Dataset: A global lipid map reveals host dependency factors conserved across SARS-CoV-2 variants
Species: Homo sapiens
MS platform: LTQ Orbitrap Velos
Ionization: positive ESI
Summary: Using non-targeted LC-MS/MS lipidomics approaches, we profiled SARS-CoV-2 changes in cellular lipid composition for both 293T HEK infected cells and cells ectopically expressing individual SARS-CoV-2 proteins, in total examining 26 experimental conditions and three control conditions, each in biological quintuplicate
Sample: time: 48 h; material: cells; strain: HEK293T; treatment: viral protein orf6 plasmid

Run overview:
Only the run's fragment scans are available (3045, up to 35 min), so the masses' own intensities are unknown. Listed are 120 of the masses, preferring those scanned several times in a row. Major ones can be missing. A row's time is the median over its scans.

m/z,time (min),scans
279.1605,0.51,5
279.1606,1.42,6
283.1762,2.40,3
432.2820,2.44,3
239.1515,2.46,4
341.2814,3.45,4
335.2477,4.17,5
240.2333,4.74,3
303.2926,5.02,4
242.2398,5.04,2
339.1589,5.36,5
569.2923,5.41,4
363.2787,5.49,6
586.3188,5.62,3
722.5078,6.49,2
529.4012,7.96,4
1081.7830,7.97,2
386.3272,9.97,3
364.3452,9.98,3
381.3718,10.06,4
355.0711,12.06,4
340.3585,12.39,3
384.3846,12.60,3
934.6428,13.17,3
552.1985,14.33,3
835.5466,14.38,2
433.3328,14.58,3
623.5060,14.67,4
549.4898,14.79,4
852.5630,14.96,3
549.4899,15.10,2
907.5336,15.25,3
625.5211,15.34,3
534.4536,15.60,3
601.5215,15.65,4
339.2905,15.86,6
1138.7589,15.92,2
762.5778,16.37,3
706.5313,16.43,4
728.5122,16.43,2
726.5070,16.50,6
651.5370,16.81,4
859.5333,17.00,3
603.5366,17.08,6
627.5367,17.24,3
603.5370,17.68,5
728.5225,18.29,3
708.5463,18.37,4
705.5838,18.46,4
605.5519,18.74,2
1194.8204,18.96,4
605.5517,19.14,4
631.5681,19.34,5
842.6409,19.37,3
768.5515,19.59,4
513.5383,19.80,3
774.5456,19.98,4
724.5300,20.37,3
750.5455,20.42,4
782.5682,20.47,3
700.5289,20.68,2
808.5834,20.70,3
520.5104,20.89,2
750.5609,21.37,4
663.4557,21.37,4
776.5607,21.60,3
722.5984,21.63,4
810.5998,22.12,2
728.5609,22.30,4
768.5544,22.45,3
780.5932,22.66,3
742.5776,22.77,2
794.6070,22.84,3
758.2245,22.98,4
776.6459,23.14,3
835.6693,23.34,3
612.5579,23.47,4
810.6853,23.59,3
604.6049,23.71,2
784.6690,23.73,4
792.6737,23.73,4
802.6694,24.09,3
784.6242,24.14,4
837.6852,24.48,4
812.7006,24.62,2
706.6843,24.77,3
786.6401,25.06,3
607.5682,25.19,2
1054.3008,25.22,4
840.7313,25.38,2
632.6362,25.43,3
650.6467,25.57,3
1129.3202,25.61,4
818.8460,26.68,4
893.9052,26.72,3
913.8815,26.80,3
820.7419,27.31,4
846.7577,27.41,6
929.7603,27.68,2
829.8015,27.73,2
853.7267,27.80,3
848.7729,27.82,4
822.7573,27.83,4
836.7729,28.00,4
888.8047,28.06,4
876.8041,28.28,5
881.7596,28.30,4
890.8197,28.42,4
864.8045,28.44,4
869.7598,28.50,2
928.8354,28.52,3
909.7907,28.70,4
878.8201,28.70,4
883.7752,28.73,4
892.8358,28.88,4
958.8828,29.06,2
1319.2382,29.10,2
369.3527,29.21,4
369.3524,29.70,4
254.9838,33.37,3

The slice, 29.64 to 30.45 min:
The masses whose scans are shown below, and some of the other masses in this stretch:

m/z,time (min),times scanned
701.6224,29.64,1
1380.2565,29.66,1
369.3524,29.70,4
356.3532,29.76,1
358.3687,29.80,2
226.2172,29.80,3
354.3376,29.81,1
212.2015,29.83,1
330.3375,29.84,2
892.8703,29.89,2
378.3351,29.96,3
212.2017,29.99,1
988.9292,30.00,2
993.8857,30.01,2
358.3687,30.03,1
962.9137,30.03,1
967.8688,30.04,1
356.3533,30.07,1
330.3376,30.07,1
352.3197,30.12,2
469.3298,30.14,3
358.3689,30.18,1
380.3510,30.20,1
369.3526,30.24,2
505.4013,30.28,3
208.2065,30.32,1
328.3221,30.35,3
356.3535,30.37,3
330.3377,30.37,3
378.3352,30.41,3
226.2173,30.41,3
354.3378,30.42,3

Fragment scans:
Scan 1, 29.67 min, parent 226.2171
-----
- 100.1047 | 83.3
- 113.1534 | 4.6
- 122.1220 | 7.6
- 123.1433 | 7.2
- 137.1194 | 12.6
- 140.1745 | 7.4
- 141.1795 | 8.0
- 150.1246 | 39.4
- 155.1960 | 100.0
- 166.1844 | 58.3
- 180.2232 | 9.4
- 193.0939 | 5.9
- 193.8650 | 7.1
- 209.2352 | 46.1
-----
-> Ion formula probably C14H28NO+. This scan alone may not settle the call. Some main peaks are unassigned, so the spectrum may be mixed.

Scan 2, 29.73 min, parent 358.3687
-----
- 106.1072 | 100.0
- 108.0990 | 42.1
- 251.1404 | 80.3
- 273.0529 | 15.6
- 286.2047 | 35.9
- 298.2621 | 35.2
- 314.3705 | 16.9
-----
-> Ion formula probably C22H48NO2+.

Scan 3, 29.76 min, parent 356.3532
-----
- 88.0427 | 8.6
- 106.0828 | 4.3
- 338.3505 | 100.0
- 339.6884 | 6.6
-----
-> Ion formula probably C22H46NO2+. Some main peaks are unassigned, so the spectrum may be mixed.

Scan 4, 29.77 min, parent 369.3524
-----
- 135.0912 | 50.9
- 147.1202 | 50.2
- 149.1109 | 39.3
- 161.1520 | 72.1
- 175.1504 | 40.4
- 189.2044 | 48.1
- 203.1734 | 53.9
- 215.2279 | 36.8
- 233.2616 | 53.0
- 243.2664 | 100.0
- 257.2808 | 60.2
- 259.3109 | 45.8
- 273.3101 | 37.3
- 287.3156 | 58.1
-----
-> Composition C27H45+; not identified further. This scan alone may not settle the call. Some main peaks are unassigned, so the spectrum may be mixed.

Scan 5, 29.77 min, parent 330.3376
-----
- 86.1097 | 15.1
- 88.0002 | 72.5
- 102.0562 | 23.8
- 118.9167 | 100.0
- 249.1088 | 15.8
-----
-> Ion formula probably C20H44NO2+.

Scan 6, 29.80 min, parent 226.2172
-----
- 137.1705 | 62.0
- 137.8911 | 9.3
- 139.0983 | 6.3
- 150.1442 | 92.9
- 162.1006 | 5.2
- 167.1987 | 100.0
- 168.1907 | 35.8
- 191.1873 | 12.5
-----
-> Ion formula probably C14H28NO+. This scan alone may not settle the call. Some main peaks are unassigned, so the spectrum may be mixed.

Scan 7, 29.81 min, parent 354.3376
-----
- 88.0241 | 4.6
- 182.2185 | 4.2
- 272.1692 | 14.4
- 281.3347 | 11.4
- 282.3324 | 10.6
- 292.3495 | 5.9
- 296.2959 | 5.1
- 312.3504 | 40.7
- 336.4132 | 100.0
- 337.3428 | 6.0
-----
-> Ion formula probably C22H44NO2+. Some main peaks are unassigned, so the spectrum may be mixed.

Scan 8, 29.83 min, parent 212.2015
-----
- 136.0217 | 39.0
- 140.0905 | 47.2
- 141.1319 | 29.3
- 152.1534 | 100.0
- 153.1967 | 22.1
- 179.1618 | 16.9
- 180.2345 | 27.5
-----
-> Ion formula probably C13H26NO+. Some main peaks are unassigned, so the spectrum may be mixed.

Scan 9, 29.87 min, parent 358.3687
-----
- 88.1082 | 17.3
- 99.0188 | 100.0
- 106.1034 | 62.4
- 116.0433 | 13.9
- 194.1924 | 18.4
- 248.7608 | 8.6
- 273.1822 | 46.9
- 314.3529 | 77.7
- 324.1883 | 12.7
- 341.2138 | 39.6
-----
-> Ion formula probably C22H48NO2+. Some main peaks are unassigned, so the spectrum may be mixed.

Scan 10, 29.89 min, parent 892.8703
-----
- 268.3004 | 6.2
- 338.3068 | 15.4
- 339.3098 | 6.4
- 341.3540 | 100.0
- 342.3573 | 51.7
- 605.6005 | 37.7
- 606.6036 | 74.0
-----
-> Ion formula probably C57H114NO5+. This scan alone may not settle the call. Some main peaks are unassigned, so the spectrum may be mixed.

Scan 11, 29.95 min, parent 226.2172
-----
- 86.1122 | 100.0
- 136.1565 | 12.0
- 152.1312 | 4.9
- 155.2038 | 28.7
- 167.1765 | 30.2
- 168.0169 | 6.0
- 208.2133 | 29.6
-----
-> Ion formula probably C14H28NO+. This scan alone may not settle the call. Some main peaks are unassigned, so the spectrum may be mixed.

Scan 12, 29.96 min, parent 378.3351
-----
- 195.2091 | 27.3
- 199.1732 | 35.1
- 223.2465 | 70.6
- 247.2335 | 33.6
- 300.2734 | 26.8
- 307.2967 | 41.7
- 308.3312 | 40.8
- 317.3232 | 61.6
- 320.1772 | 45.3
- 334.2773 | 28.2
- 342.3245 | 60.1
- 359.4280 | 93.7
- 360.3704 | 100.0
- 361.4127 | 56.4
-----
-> Composition C22H45NNaO2+; not identified further. This ion alone may not settle the call. Some main peaks are unassigned, so the spectrum may be mixed.

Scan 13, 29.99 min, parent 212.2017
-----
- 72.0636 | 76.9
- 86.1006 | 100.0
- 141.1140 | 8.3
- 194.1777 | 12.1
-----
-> Ion formula probably C13H26NO+. This scan alone may not settle the call. Some main peaks are unassigned, so the spectrum may be mixed.

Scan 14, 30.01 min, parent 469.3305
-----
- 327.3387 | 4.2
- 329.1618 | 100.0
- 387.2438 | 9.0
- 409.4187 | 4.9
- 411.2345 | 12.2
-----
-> Ion formula probably C28H46NaO4+. This scan alone may not settle the call. Some main peaks are unassigned, so the spectrum may be mixed.

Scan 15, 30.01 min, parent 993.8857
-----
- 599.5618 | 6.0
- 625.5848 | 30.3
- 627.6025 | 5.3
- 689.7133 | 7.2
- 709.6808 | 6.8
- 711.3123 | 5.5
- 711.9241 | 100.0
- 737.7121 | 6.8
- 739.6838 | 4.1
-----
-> Composition C63H118NaO6+; not identified further. This scan alone may not settle the call.

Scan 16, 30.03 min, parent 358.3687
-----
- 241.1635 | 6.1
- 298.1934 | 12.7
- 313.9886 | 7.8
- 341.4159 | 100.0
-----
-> Ion formula probably C22H48NO2+.

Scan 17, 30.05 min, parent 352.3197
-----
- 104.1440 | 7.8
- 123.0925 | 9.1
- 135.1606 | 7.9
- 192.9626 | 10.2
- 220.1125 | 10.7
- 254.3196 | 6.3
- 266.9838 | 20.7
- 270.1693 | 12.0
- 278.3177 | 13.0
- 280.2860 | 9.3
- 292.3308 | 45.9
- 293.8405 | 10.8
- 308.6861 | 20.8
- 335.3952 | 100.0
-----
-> Ion formula probably C20H43NNaO2+. This ion alone may not settle the call. Some main peaks are unassigned, so the spectrum may be mixed.

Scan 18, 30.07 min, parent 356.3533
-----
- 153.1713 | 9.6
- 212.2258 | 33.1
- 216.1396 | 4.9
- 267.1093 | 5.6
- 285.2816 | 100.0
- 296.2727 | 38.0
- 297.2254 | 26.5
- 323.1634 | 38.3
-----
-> Composition C22H46NO2+; not identified further.

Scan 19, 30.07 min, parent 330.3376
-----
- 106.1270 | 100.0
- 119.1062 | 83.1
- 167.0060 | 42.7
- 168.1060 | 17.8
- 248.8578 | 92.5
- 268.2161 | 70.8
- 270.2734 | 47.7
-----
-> Ion formula probably C20H44NO2+. Some main peaks are unassigned, so the spectrum may be mixed.

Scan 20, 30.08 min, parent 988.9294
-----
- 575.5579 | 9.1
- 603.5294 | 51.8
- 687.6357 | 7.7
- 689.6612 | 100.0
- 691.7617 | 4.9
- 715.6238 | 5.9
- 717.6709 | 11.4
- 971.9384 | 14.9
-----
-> Composition C63H122NO6+; not identified further.

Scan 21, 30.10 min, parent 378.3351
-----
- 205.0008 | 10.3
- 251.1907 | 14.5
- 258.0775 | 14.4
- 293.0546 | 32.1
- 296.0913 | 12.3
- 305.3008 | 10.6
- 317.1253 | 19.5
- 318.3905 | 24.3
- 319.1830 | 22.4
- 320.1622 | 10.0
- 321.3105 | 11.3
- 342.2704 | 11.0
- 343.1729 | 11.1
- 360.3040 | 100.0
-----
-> Ion formula probably C22H45NNaO2+. This ion alone may not settle the call. Some main peaks are unassigned, so the spectrum may be mixed.

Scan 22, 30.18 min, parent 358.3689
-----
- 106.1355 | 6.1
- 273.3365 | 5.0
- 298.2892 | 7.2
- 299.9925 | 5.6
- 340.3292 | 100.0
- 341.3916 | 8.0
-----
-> Ion formula probably C22H48NO2+. This scan alone may not settle the call.

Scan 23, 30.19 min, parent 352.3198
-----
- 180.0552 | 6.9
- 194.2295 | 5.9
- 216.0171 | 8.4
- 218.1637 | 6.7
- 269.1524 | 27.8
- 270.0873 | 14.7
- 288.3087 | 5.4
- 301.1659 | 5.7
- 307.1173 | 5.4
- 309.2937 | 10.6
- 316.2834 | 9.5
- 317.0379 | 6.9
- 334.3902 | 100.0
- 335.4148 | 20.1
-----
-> Composition C20H43NNaO2+; not identified further. This ion alone may not settle the call. Some main peaks are unassigned, so the spectrum may be mixed.

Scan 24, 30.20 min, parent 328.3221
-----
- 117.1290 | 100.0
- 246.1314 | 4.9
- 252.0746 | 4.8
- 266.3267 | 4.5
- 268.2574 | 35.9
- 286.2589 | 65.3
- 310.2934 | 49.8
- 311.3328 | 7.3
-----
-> Composition C20H42NO2+; not identified further. Some main peaks are unassigned, so the spectrum may be mixed.

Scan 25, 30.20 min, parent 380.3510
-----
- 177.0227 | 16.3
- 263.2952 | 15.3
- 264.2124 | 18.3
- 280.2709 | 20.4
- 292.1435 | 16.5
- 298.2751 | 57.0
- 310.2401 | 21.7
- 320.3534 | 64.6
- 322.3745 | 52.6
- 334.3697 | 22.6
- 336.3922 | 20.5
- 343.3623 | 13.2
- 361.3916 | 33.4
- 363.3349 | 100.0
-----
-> Ion formula probably C22H47NNaO2+. This ion alone may not settle the call.

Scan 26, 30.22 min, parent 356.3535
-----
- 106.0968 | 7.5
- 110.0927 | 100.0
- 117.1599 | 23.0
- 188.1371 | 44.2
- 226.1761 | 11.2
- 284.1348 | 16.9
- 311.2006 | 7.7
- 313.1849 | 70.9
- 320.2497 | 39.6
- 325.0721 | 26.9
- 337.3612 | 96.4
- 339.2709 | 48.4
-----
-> Composition C22H46NO2+; not identified further. Some main peaks are unassigned, so the spectrum may be mixed.

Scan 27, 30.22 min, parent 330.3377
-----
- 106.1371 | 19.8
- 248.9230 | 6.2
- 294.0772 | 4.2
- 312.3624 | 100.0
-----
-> Ion formula probably C20H44NO2+. Some main peaks are unassigned, so the spectrum may be mixed.

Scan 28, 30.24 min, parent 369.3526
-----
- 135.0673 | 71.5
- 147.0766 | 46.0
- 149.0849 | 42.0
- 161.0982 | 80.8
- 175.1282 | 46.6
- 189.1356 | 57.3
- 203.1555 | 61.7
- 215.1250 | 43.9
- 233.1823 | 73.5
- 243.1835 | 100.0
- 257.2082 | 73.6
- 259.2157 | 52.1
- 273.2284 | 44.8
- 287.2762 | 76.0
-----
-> Composition C27H45+; not identified further. This scan alone may not settle the call. Some main peaks are unassigned, so the spectrum may be mixed.

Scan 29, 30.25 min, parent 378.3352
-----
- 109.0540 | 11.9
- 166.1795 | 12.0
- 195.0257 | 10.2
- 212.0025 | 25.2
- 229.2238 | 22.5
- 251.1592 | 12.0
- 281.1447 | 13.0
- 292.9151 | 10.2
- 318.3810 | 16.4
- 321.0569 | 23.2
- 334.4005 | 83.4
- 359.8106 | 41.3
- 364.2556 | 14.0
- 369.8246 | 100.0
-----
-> Composition C22H45NNaO2+; not identified further. This ion alone may not settle the call. Some main peaks are unassigned, so the spectrum may be mixed.

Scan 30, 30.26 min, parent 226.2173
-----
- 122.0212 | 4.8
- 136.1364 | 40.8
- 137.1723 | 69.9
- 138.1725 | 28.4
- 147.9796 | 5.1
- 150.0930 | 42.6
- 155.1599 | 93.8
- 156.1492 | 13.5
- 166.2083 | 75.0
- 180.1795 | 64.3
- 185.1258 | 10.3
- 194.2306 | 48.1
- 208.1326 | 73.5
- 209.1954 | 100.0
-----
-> Ion formula probably C14H28NO+. This scan alone may not settle the call. Some main peaks are unassigned, so the spectrum may be mixed.

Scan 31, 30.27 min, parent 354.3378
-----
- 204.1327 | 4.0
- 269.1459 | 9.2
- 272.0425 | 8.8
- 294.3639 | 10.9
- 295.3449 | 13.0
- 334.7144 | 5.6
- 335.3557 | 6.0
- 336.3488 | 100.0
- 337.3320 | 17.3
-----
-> Ion formula probably C22H44NO2+. Some main peaks are unassigned, so the spectrum may be mixed.

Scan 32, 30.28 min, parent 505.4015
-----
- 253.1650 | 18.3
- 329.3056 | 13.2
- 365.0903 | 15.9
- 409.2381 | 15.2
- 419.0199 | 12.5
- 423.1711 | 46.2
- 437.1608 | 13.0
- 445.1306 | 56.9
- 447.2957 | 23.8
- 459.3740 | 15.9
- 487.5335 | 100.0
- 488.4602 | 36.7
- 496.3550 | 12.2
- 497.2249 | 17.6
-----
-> Ion formula probably C30H53N2O4+. This scan alone may not settle the call. Some main peaks are unassigned, so the spectrum may be mixed.

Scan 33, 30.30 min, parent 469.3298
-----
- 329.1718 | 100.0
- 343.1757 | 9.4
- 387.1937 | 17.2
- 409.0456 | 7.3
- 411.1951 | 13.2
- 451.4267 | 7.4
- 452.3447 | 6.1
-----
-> Ion formula probably C28H46NaO4+. This scan alone may not settle the call.

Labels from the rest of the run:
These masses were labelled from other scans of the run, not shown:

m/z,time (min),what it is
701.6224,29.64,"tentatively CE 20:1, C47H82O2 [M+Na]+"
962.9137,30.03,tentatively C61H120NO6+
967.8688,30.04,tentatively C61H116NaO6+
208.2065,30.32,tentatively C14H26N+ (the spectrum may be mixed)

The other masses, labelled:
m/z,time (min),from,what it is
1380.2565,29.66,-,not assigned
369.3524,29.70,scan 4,probably C27H45+ (the spectrum may be mixed)
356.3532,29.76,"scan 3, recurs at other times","tentatively C22H46NO2+ (the spectrum may be mixed) (perhaps background, or a peak's tail)"
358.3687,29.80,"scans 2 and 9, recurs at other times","tentatively C22H48NO2+ (perhaps background, or a peak's tail)"
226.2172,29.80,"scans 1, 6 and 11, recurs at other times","tentatively C14H28NO+ (the spectrum may be mixed) (perhaps background, or a peak's tail)"
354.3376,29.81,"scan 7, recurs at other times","tentatively C22H44NO2+ (the spectrum may be mixed) (perhaps background, or a peak's tail)"
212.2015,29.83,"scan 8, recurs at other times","tentatively C13H26NO+ (the spectrum may be mixed) (perhaps background, or a peak's tail)"
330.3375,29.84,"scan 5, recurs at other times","tentatively C20H44NO2+ (perhaps background, or a peak's tail)"
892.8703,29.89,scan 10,tentatively C57H114NO5+ (the spectrum may be mixed)
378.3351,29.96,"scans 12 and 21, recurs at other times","probably C22H45NNaO2+ (the spectrum may be mixed) (perhaps background, or a peak's tail)"
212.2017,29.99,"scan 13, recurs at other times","tentatively C13H26NO+ (the spectrum may be mixed) (perhaps background, or a peak's tail)"
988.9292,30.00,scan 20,probably C63H122NO6+
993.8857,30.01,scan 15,probably C63H118NaO6+
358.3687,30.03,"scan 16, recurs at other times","tentatively C22H48NO2+ (perhaps background, or a peak's tail)"
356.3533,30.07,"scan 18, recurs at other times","probably C22H46NO2+ (perhaps background, or a peak's tail)"
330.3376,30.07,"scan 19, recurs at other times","tentatively C20H44NO2+ (the spectrum may be mixed) (perhaps background, or a peak's tail)"
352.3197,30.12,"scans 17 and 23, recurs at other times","tentatively C20H43NNaO2+ (the spectrum may be mixed) (perhaps background, or a peak's tail)"
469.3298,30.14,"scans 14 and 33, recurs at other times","tentatively C28H46NaO4+ (the spectrum may be mixed) (perhaps background, or a peak's tail)"
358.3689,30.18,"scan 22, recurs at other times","tentatively C22H48NO2+ (perhaps background, or a peak's tail)"
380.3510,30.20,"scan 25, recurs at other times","tentatively C22H47NNaO2+ (perhaps background, or a peak's tail)"
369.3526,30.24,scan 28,probably C27H45+ (the spectrum may be mixed)
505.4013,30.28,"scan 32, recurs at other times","tentatively C30H53N2O4+ (the spectrum may be mixed) (perhaps background, or a peak's tail)"
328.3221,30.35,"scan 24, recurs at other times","probably C20H42NO2+ (the spectrum may be mixed) (perhaps background, or a peak's tail)"
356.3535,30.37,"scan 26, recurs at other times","probably C22H46NO2+ (the spectrum may be mixed) (perhaps background, or a peak's tail)"
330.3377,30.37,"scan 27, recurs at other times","tentatively C20H44NO2+ (the spectrum may be mixed) (perhaps background, or a peak's tail)"
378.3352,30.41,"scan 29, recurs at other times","probably C22H45NNaO2+ (the spectrum may be mixed) (perhaps background, or a peak's tail)"
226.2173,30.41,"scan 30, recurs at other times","tentatively C14H28NO+ (the spectrum may be mixed) (perhaps background, or a peak's tail)"
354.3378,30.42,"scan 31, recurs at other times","tentatively C22H44NO2+ (the spectrum may be mixed) (perhaps background, or a peak's tail)"